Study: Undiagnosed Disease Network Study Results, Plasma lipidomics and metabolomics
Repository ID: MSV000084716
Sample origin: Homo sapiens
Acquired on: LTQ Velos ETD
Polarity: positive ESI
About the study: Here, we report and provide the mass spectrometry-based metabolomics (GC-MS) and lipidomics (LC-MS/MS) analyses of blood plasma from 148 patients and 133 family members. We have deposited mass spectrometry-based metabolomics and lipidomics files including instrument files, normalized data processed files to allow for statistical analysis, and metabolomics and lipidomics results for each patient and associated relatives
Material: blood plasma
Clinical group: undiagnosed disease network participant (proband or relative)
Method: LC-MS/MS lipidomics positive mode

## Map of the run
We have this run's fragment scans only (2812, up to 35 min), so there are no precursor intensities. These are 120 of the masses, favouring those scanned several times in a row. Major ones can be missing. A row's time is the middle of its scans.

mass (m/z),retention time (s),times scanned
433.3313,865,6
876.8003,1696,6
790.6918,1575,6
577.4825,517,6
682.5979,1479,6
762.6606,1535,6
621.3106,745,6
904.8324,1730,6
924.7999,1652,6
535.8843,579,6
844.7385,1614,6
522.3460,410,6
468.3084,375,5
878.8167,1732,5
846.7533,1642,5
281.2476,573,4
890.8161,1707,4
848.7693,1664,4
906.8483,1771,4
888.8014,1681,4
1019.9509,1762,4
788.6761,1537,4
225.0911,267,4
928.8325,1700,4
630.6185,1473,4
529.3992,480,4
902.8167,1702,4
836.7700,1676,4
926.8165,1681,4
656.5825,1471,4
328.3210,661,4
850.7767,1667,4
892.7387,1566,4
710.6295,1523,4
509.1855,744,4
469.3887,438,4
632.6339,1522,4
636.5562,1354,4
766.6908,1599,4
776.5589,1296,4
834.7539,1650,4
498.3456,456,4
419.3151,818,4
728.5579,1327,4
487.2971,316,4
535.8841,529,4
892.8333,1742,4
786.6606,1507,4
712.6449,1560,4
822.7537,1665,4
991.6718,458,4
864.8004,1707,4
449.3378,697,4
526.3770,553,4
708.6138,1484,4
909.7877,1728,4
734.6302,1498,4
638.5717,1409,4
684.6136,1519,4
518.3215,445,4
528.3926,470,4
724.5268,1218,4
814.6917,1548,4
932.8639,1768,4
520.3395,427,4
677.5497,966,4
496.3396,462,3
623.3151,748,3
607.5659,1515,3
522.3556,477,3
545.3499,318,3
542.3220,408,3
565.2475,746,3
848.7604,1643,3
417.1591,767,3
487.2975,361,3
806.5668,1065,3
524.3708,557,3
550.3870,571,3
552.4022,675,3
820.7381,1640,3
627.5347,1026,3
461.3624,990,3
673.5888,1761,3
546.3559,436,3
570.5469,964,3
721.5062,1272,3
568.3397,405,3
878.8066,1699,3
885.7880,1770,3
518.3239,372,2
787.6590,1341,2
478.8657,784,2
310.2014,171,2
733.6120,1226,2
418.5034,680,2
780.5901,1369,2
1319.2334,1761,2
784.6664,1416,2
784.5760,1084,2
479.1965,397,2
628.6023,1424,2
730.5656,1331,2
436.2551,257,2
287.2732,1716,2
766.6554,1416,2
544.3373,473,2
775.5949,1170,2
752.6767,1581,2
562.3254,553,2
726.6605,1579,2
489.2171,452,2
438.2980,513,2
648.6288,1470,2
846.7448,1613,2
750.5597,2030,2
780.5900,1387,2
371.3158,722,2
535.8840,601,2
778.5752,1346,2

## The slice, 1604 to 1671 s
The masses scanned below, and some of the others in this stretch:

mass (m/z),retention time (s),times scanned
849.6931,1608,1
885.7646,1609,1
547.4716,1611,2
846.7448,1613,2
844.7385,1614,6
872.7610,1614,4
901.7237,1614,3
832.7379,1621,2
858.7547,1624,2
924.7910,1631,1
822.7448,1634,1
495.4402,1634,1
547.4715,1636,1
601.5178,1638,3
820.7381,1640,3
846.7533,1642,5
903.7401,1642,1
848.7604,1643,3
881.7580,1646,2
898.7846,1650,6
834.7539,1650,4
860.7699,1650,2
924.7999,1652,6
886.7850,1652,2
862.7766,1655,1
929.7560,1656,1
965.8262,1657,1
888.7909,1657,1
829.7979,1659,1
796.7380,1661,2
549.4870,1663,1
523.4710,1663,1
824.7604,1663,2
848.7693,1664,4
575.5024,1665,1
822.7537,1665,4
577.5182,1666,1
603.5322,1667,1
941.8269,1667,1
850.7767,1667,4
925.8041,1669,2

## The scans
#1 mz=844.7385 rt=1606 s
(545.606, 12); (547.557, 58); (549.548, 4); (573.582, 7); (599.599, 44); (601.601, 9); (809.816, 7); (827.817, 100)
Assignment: Tentative composition C53H98NO6+.

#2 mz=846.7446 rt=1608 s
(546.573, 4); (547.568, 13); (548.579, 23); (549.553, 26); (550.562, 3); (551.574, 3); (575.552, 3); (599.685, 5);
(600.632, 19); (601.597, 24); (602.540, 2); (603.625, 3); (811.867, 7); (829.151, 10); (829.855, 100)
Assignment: Tentative composition C53H98NO6+. The selected precursor is its M+2 isotope peak.

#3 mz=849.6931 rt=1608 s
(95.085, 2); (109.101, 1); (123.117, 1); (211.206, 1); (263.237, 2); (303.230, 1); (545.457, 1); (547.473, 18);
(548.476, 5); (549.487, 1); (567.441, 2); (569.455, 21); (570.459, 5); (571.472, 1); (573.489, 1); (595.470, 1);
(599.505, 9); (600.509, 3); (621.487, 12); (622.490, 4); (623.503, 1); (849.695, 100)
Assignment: Tentative composition C53H94NaO6+.
Peaks: 95.085 C7H11+ | 109.101 C8H13+ | 123.117 C9H15+ | 211.206 C14H27O+ | 263.237 C18H31O+ | 303.230 C18H32NaO2+ | 545.457 C35H61O4+ | 547.473 C35H63O4+ | 599.505 C39H67O4+ | 621.487 C39H66NaO4+ | 849.695 C53H94NaO6+ precursor

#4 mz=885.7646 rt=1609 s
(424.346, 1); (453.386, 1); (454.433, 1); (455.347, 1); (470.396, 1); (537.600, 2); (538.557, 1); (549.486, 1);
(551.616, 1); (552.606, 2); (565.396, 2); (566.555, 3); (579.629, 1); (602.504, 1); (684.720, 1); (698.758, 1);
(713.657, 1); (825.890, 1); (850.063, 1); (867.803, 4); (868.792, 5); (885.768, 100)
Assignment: Tentative composition C55H101N2O6+. This ion alone may not settle the call.

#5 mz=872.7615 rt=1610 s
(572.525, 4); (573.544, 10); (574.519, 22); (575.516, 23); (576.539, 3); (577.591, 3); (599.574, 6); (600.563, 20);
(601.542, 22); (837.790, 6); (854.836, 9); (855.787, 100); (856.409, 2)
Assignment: The ion is C55H100NO6+. The selected precursor is its M+2 isotope peak.

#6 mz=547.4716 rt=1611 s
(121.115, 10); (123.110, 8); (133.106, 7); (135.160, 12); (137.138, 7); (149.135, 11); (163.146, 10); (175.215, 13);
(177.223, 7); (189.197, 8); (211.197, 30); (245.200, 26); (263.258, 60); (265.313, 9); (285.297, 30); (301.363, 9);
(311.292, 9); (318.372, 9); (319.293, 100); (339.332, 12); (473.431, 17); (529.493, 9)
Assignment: Tentative composition C35H63O4+. This scan alone may not settle the call.

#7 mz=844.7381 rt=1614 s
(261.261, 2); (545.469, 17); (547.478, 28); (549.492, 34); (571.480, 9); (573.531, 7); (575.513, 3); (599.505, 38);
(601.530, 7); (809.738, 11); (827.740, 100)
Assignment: The ion is C53H98NO6+. Likely class: Glycerolipids. This scan alone may not settle the call.
Peaks: 599.505 C39H67O4+ | 827.740 C53H97NO5+•

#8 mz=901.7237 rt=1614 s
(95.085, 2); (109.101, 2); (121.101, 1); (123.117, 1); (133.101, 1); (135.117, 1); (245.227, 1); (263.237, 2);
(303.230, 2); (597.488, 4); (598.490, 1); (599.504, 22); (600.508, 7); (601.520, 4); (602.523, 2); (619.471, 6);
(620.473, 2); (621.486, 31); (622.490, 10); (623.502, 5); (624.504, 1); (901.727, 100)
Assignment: Tentative composition C57H98NaO6+.
Peaks: 95.085 C7H11+ | 109.101 C8H13+ | 123.117 C9H15+ | 263.237 C18H31O+ | 303.230 C18H32NaO2+ | 599.504 C39H67O4+ | 901.727 C57H98NaO6+ precursor

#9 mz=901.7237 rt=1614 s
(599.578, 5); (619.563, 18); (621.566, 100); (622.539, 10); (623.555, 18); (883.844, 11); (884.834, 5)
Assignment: The ion is C57H98NaO6+. This scan alone may not settle the call.

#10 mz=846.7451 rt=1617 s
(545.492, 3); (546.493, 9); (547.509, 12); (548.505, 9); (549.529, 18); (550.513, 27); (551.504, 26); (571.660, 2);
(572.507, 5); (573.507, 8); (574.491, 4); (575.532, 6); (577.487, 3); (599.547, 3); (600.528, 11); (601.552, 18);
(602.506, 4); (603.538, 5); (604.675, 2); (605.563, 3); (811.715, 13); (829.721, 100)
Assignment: The ion is C53H98NO6+. The selected precursor is its M+2 isotope peak.

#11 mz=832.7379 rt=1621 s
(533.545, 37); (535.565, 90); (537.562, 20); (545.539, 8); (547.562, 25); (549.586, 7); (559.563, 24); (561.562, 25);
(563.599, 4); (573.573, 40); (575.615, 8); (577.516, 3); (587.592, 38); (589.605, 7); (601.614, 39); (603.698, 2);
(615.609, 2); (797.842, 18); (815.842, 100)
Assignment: Tentative composition C52H98NO6+.

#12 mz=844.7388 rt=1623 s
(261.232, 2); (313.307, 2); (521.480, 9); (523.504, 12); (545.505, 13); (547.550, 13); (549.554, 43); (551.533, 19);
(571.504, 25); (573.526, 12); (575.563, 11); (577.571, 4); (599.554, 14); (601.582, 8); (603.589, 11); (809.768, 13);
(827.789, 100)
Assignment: Tentative composition C53H98NO6+. Some main peaks are unassigned, so the spectrum may be mixed.

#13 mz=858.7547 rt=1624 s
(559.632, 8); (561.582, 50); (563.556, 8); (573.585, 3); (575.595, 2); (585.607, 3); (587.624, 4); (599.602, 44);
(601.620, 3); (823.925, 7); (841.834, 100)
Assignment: Tentative composition C54H100NO6+. Some main peaks are unassigned, so the spectrum may be mixed.

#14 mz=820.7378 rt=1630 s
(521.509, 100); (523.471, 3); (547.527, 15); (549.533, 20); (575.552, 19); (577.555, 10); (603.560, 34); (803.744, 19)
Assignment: Tentative composition C51H98NO6+. Some main peaks are unassigned, so the spectrum may be mixed.

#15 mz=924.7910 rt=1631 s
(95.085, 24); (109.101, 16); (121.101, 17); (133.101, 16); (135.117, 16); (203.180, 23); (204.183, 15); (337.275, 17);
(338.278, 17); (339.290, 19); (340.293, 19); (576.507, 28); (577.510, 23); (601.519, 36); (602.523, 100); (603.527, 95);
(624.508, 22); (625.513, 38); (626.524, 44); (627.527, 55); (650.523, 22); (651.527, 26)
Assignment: The ion is C59H104NO6+. The selected precursor is its M+2 isotope peak.

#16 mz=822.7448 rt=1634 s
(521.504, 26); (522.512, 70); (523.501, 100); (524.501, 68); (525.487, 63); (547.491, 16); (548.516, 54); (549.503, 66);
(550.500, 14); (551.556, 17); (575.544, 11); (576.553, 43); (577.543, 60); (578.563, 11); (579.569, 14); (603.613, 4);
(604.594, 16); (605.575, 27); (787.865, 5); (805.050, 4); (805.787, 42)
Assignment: Tentative composition C51H98NO6+. The selected precursor is its M+2 isotope peak.

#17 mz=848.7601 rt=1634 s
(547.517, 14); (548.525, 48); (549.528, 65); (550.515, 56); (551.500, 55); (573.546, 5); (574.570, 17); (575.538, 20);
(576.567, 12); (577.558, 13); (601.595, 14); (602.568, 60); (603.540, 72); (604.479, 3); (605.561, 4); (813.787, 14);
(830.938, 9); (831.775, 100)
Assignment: The ion is C53H100NO6+. The selected precursor is its M+2 isotope peak.

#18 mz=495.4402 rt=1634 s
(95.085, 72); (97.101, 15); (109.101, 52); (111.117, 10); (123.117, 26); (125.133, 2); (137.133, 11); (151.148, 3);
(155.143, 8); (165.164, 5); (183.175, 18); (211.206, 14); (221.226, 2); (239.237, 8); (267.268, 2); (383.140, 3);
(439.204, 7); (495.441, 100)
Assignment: The ion is C31H59O4+. Likely class: Glycerolipids.
Peaks: 95.085 C7H11+ | 97.101 C7H13+ | 109.101 C8H13+ | 111.117 C8H15+ | 123.117 C9H15+ | 137.133 C10H17+ | 151.148 C11H19+ | 155.143 C10H19O+ | 165.164 C12H21+ | 183.175 C12H23O+ | 211.206 C14H27O+ | 239.237 C16H31O+ | 495.441 C31H59O4+ precursor

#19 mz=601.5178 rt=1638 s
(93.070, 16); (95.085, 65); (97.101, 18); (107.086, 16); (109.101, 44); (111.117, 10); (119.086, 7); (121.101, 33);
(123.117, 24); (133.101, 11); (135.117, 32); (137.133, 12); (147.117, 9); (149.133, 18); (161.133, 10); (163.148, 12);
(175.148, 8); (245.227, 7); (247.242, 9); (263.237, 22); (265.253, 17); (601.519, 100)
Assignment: Ion C39H69O4+, likely [M+H-H2O]+ of C39H70O5; structure open.
Peaks: 93.070 C7H9+ | 95.085 C7H11+ | 97.101 C7H13+ | 107.086 C8H11+ | 109.101 C8H13+ | 111.117 C8H15+ | 119.086 C9H11+ | 121.101 C9H13+ | 123.117 C9H15+ | 133.101 C10H13+ | 135.117 C10H15+ | 137.133 C10H17+ | 147.117 C11H15+ | 149.133 C11H17+ | 161.133 C12H17+ | 163.148 C12H19+ | 175.148 C13H19+ | 245.227 C18H29+ | 247.242 C18H31+ | 263.237 C18H31O+ | 265.253 C18H33O+ | 601.519 C39H69O4+ precursor

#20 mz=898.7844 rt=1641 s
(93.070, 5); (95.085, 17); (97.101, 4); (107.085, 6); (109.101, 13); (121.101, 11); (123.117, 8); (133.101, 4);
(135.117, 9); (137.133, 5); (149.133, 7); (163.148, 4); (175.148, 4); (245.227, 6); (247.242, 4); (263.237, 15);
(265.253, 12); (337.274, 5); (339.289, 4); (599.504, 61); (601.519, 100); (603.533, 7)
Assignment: [M+NH4]+ of TG 54:5, C57H100O6 (rule-based lipid annotation). Only the total of carbons and double bonds is known.
Peaks: 93.070 C7H9+ | 95.085 C7H11+ | 97.101 C7H13+ | 107.085 C8H11+ | 109.101 C8H13+ | 121.101 C9H13+ | 123.117 C9H15+ | 135.117 C10H15+ | 137.133 C10H17+ | 149.133 C11H17+ | 175.148 C13H19+ | 245.227 C18H29+ | 247.242 C18H31+ | 263.237 C18H31O+ | 265.253 C18H33O+ | 337.274 C21H37O3+ | 339.289 C21H39O3+ | 599.504 C39H67O4+ | 601.519 C39H69O4+ | 603.533 C39H71O4+

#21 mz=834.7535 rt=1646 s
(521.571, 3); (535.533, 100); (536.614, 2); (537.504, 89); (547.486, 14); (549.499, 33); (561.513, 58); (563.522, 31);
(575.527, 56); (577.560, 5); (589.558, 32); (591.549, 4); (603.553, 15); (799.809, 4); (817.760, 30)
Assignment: Tentative composition C52H100NO6+.
Peaks: 561.513 C36H67NO3+• | 589.558 C39H73O3+ | 603.553 C36H75O6+

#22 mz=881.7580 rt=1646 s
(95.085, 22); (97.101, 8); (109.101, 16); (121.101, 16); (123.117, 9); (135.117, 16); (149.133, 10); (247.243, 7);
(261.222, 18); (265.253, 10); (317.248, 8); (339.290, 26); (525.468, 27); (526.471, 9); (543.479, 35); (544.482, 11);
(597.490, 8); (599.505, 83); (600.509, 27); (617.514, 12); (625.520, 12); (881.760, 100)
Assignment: Appears at about the same time as scan 20, and together they fit one molecule, C57H100O6, as [M+NH4]+ there and [M+H]+ here. So this ion is probably C57H101O6+.
Peaks: 95.085 C7H11+ | 97.101 C7H13+ | 109.101 C8H13+ | 121.101 C9H13+ | 123.117 C9H15+ | 135.117 C10H15+ | 149.133 C11H17+ | 247.243 C18H31+ | 261.222 C18H29O+ | 265.253 C18H33O+ | 317.248 C21H33O2+ | 339.290 C21H39O3+ | 525.468 C36H61O2+ | 543.479 C36H63O3+ | 597.490 C39H65O4+ | 599.505 C39H67O4+ | 617.514 C39H69O5+ | 625.520 C41H69O4+ | 881.760 C57H101O6+ precursor

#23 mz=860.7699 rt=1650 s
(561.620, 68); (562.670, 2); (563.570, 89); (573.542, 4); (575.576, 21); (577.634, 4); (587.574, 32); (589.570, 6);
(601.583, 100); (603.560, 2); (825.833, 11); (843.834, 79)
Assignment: Tentative composition C54H102NO6+.

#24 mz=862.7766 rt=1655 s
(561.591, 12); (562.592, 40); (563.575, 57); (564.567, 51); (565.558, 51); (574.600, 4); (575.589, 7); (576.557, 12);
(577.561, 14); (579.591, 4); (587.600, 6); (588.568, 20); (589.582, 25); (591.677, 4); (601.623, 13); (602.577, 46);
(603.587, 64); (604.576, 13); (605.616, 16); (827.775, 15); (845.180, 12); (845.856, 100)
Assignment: Tentative composition C54H102NO6+. The selected precursor is its M+2 isotope peak.

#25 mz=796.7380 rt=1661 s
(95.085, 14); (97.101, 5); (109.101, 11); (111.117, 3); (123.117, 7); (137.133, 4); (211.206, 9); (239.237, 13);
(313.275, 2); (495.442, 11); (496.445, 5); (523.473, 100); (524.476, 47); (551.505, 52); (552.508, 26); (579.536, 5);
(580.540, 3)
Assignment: Level 3: TG 46:0 | C49H94O6 | [M+NH4]+.
Peaks: 95.085 C7H11+ | 97.101 C7H13+ | 109.101 C8H13+ | 123.117 C9H15+ | 137.133 C10H17+ | 211.206 C14H27O+ | 239.237 C16H31O+ | 495.442 C31H59O4+ | 523.473 C33H63O4+ | 551.505 C35H67O4+ | 579.536 C37H71O4+

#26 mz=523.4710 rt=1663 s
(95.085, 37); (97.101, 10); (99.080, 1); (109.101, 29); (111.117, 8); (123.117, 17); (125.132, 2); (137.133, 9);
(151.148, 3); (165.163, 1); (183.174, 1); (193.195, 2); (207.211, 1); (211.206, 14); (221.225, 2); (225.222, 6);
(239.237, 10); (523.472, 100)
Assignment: The ion is C33H63O4+. Likely class: Glycerolipids.
Peaks: 95.085 C7H11+ | 97.101 C7H13+ | 109.101 C8H13+ | 111.117 C8H15+ | 123.117 C9H15+ | 125.132 C9H17+ | 137.133 C10H17+ | 151.148 C11H19+ | 193.195 C14H25+ | 211.206 C14H27O+ | 221.225 C16H29+ | 225.222 C15H29O+ | 239.237 C16H31O+ | 523.472 C33H63O4+ precursor

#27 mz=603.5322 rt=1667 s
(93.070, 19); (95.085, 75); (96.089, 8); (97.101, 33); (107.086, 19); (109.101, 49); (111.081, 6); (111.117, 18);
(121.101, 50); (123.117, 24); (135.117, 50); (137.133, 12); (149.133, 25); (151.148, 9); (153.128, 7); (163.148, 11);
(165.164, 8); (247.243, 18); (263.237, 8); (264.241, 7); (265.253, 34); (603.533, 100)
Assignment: The ion is C39H71O4+. Likely class: Glycerolipids.
Peaks: 93.070 C7H9+ | 95.085 C7H11+ | 97.101 C7H13+ | 107.086 C8H11+ | 109.101 C8H13+ | 111.081 C7H11O+ | 111.117 C8H15+ | 121.101 C9H13+ | 123.117 C9H15+ | 135.117 C10H15+ | 137.133 C10H17+ | 149.133 C11H17+ | 151.148 C11H19+ | 153.128 C10H17O+ | 163.148 C12H19+ | 165.164 C12H21+ | 247.243 C18H31+ | 263.237 C18H31O+ | 265.253 C18H33O+ | 603.533 C39H71O4+ precursor

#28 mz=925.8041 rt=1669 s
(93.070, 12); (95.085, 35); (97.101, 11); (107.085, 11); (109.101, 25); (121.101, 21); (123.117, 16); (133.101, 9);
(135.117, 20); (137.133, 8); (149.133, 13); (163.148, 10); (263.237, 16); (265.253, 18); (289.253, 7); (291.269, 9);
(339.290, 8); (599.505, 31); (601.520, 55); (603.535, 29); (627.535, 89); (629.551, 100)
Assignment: Tentative composition C59H106NO6+.

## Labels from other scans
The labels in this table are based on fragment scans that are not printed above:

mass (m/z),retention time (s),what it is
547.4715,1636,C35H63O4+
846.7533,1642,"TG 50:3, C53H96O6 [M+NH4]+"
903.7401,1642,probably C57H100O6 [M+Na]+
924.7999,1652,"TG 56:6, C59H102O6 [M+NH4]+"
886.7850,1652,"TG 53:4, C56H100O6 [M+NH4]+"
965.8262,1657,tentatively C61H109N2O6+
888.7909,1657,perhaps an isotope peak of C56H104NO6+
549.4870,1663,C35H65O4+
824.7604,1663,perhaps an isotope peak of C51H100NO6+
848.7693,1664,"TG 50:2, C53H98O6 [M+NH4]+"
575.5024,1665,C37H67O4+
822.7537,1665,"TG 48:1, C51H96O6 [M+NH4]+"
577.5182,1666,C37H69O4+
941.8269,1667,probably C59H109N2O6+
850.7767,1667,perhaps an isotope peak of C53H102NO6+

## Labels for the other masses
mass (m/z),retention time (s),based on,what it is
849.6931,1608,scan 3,tentatively C53H94NaO6+
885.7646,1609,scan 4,tentatively C55H101N2O6+
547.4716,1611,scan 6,tentatively C35H63O4+
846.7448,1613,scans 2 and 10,perhaps an isotope peak of C53H98NO6+
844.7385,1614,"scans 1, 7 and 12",tentatively C53H98NO6+
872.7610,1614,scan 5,perhaps an isotope peak of C55H100NO6+
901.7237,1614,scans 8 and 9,tentatively C57H98NaO6+
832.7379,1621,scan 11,tentatively C52H98NO6+
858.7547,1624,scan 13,tentatively C54H100NO6+ (the spectrum may be mixed)
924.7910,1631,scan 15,perhaps an isotope peak of C59H104NO6+
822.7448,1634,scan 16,perhaps an isotope peak of C51H98NO6+
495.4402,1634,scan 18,C31H59O4+
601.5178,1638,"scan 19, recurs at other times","probably C39H70O5 [M+H-H2O]+ (perhaps background, or a peak's tail)"
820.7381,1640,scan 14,tentatively C51H98NO6+ (the spectrum may be mixed)
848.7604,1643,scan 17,perhaps an isotope peak of C53H100NO6+
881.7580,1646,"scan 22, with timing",probably [M+H]+ of the molecule that gives 898.7846 (TG 54:5)
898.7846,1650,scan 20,"TG 54:5, C57H100O6 [M+NH4]+"
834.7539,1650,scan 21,tentatively C52H100NO6+
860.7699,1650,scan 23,tentatively C54H102NO6+
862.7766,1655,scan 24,perhaps an isotope peak of C54H102NO6+
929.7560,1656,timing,probably [M+Na]+ of the molecule that gives 924.7999 (TG 56:6)
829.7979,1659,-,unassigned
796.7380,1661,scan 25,"TG 46:0, C49H94O6 [M+NH4]+"
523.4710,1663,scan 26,C33H63O4+
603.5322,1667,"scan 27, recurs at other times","C39H71O4+ (perhaps background, or a peak's tail)"
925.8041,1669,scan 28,perhaps an isotope peak of C59H106NO6+

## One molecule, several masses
- At 1650 s, 2 masses probably come from one molecule, TG 54:5 (C57H100O6): 898.7846 [M+NH4]+ and 881.7580 [M+H]+.
- At 1652 s, 2 masses probably come from one molecule, TG 56:6 (C59H102O6): 924.7999 [M+NH4]+ and 929.7560 [M+Na]+.